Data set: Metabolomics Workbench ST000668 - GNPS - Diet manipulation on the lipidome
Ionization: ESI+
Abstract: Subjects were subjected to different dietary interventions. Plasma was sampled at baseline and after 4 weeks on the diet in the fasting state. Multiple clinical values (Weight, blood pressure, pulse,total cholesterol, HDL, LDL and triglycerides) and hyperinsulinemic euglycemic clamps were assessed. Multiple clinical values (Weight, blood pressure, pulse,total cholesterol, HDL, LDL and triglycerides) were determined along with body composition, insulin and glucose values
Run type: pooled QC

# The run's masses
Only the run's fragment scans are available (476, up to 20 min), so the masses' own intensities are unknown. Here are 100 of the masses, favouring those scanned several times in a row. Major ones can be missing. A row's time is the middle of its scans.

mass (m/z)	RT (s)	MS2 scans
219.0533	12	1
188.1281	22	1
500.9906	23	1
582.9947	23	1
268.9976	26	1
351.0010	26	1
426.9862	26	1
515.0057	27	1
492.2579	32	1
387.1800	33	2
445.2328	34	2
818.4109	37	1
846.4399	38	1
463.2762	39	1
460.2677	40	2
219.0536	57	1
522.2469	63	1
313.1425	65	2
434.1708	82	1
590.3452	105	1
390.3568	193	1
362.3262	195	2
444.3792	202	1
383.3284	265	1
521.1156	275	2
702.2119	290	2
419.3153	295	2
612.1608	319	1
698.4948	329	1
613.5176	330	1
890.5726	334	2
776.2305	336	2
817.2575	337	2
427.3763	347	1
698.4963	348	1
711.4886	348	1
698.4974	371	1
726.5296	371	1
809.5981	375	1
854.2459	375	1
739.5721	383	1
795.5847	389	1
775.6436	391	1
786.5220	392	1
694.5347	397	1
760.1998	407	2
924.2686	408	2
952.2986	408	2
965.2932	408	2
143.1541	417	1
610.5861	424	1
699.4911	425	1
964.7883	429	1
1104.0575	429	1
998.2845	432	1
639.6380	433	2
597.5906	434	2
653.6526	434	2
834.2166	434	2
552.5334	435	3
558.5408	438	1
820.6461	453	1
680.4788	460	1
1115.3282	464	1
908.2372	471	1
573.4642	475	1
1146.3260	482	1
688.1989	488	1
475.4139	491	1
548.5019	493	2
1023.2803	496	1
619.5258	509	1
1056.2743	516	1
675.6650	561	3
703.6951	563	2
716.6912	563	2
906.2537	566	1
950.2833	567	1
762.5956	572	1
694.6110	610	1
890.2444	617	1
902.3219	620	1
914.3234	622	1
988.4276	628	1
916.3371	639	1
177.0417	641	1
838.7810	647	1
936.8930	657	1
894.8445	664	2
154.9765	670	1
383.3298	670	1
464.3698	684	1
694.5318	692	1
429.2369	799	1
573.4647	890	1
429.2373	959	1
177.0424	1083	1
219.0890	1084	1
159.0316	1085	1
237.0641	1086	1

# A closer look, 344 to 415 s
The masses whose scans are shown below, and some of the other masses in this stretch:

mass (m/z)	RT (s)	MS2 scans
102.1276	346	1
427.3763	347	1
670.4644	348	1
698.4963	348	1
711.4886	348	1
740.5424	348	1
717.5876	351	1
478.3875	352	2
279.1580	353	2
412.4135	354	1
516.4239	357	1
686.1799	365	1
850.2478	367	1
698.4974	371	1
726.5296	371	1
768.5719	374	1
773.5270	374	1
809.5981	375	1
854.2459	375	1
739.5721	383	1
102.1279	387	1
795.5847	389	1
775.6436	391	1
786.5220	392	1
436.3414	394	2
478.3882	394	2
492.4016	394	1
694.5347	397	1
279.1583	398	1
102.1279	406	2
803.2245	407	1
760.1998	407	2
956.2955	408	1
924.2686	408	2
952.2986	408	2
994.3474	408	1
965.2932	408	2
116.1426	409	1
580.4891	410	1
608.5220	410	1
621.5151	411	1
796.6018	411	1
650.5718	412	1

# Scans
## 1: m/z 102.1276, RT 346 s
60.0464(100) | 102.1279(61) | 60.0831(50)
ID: Tentative composition C6H16N+. Some main peaks are unassigned, so the spectrum may be mixed.

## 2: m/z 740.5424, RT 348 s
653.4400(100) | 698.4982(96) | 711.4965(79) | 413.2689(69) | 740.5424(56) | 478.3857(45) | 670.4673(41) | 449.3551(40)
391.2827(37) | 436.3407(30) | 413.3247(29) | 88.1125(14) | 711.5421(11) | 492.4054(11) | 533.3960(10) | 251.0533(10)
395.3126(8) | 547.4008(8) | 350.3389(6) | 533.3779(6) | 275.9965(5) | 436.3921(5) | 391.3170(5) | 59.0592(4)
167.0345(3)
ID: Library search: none. No formula scored well. Precursor loses C3H6 to 698.4982. Small ions: 88.1125 C5H14N+.

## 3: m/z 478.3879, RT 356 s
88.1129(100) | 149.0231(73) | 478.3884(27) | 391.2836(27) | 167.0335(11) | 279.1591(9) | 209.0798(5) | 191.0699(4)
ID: Tentative composition C29H52NO4+. Confidence 0.83.
Annotated peaks:
  478.3884 = precursor
  391.2836 = C24H39O4+ (C5H13N lost)
  279.1591 = C16H23O4+
  209.0798 = C11H13O4+
  167.0335 = C8H7O4+
  149.0231 = C8H5O3+
  88.1129 = C5H14N+

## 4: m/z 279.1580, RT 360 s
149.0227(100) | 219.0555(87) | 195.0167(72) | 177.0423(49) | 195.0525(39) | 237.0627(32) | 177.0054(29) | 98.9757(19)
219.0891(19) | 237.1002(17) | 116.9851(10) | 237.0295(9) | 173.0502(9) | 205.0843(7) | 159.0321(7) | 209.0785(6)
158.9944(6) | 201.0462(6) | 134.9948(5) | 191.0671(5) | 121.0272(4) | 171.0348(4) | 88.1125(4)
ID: Ion C16H23O4+, likely [M+H]+ of C16H22O4; structure open. Some main peaks are unassigned, so the spectrum may be mixed.

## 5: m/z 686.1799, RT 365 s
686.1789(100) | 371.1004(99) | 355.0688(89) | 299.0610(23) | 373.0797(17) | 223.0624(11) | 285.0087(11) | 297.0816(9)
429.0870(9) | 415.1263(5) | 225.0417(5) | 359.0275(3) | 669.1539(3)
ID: Likely siloxane background ion. A better scan would help confirm this. Confidence 0.93.

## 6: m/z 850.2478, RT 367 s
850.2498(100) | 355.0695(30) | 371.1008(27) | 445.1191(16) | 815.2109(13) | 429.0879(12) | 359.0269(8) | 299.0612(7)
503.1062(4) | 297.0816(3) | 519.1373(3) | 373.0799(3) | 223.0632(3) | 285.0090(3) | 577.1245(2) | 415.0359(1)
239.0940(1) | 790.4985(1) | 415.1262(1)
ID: Likely siloxane background ion. Confidence 0.95.

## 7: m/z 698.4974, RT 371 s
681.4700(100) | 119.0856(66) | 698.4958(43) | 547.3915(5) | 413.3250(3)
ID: Tentative composition C42H68NO7+. Confidence 0.58.
Chance of each structure for C42H64O7 [M+NH4]+:
  CCCCCCCCCCCCCCCCCC(=O)OCC(O)C1OC(c2ccc(C)c(C)c2)OC2COC(c3ccc(C)c(C)c3)OC21, p=0.14
  none of these, p=0.86
Annotated peaks:
  698.4958 = precursor
  681.4700 = C42H65O7+ (NH3 lost)
  119.0856 = C9H11+

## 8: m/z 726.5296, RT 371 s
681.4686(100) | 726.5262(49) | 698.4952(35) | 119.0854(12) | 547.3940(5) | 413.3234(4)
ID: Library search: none. Ranked ion formulas (unconfirmed): C44H72NO7+ 0.32. Small ions: 119.0854 C9H11+.

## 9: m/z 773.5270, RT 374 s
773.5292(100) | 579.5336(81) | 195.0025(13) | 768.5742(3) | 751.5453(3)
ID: Ion C40H79NaO10P+, likely [M+Na]+ of C40H79O10P; structure open. Confidence 0.94. Class: Glycerophospholipids.
Annotated peaks:
  773.5292 = precursor
  195.0025 = C3H9NaO6P+

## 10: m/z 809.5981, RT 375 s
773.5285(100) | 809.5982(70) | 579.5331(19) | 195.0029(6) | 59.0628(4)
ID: Tentative composition C42H86N2O10P+. Some main peaks are unassigned, so the spectrum may be mixed.

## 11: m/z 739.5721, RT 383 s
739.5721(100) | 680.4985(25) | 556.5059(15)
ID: Ion C40H81N2NaO6P+, likely [M+Na]+ of C40H81N2O6P; structure open. Confidence 0.89. Class: Sphingolipids.
Annotated peaks:
  739.5721 = precursor
  680.4985 = C37H72NNaO6P+ (C3H9N lost)

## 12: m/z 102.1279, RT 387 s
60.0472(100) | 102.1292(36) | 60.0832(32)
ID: Tentative composition C6H16N+. Some main peaks are unassigned, so the spectrum may be mixed.

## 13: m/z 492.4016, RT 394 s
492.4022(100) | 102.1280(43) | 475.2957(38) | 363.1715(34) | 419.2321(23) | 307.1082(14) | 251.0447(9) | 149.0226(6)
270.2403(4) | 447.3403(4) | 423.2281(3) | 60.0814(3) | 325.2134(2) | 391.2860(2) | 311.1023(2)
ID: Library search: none. No formula scored well. Small ions: 102.1280 C6H16N+, 60.0814 C3H10N+.

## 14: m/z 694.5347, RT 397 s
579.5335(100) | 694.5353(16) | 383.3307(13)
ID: Ion formula C37H77NO8P+; adduct and structure open.

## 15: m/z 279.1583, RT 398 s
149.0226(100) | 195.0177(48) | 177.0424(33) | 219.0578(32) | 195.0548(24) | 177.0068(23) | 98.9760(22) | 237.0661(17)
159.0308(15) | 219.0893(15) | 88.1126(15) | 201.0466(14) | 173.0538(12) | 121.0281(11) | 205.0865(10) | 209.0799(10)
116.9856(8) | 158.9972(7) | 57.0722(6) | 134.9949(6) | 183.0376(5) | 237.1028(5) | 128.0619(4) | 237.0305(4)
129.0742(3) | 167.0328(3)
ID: Ion C16H23O4+, likely [M+H]+ of C16H22O4; structure open. Some main peaks are unassigned, so the spectrum may be mixed.

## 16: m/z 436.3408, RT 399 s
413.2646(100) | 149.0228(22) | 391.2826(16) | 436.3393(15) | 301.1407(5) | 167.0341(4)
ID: Tentative composition C26H46NO4+. A better scan would help confirm this. Some main peaks are unassigned, so the spectrum may be mixed.

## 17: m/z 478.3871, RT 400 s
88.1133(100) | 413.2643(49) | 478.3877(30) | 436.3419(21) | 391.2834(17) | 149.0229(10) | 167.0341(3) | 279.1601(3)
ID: Tentative composition C29H52NO4+. A better scan would help confirm this.

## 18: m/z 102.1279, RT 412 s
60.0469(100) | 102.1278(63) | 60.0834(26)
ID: Tentative composition C6H16N+. Some main peaks are unassigned, so the spectrum may be mixed.

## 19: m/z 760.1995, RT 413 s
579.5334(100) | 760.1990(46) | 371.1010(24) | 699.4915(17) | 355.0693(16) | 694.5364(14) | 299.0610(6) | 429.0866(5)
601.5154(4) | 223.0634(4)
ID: Likely siloxane background ion. A better scan would help confirm this. Confidence 0.93.

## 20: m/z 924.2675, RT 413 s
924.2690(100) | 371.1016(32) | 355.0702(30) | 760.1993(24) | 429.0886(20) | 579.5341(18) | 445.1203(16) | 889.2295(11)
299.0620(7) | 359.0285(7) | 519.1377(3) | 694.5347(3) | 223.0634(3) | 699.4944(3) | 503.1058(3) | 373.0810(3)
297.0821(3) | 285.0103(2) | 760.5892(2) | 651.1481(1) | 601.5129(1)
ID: Likely siloxane background ion. Confidence 0.95.

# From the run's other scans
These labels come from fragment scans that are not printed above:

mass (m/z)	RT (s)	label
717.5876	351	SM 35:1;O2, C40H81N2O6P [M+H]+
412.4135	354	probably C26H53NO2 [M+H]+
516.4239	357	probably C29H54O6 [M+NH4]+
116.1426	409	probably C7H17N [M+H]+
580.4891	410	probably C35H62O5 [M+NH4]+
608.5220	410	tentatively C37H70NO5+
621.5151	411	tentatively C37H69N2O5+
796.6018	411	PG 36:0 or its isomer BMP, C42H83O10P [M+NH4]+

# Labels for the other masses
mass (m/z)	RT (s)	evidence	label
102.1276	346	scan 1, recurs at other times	tentatively C6H16N+ (the spectrum may be mixed) (perhaps background, or a peak's tail)
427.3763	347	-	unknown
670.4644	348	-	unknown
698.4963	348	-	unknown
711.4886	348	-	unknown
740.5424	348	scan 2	unknown
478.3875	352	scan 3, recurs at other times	tentatively C29H52NO4+ (perhaps background, or a peak's tail)
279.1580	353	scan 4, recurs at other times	probably C16H22O4 [M+H]+ (the spectrum may be mixed) (perhaps background, or a peak's tail)
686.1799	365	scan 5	probably a siloxane background ion
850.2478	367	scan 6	probably a siloxane background ion
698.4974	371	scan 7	tentatively C42H68NO7+
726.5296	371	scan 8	unknown
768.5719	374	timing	probably [M+NH4]+ of the molecule that gives 773.5270 (C40H79O10P)
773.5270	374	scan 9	probably C40H79O10P [M+Na]+
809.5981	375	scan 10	tentatively C42H86N2O10P+ (the spectrum may be mixed)
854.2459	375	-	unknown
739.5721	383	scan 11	probably C40H81N2O6P [M+Na]+
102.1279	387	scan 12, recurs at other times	tentatively C6H16N+ (the spectrum may be mixed) (perhaps background, or a peak's tail)
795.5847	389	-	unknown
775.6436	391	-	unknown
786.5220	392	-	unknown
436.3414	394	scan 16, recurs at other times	tentatively C26H46NO4+ (the spectrum may be mixed) (perhaps background, or a peak's tail)
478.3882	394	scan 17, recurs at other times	tentatively C29H52NO4+ (perhaps background, or a peak's tail)
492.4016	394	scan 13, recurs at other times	unknown (perhaps background, or a peak's tail)
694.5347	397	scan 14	probably C37H77NO8P+
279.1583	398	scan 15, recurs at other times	probably C16H22O4 [M+H]+ (the spectrum may be mixed) (perhaps background, or a peak's tail)
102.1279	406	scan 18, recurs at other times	tentatively C6H16N+ (the spectrum may be mixed) (perhaps background, or a peak's tail)
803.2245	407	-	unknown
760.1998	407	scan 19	probably a siloxane background ion
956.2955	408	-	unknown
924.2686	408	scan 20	probably a siloxane background ion
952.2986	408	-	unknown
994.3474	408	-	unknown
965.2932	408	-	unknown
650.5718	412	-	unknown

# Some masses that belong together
- At 374 s, 2 masses probably come from one molecule, C40H79O10P: 773.5270 [M+Na]+ and 768.5719 [M+NH4]+.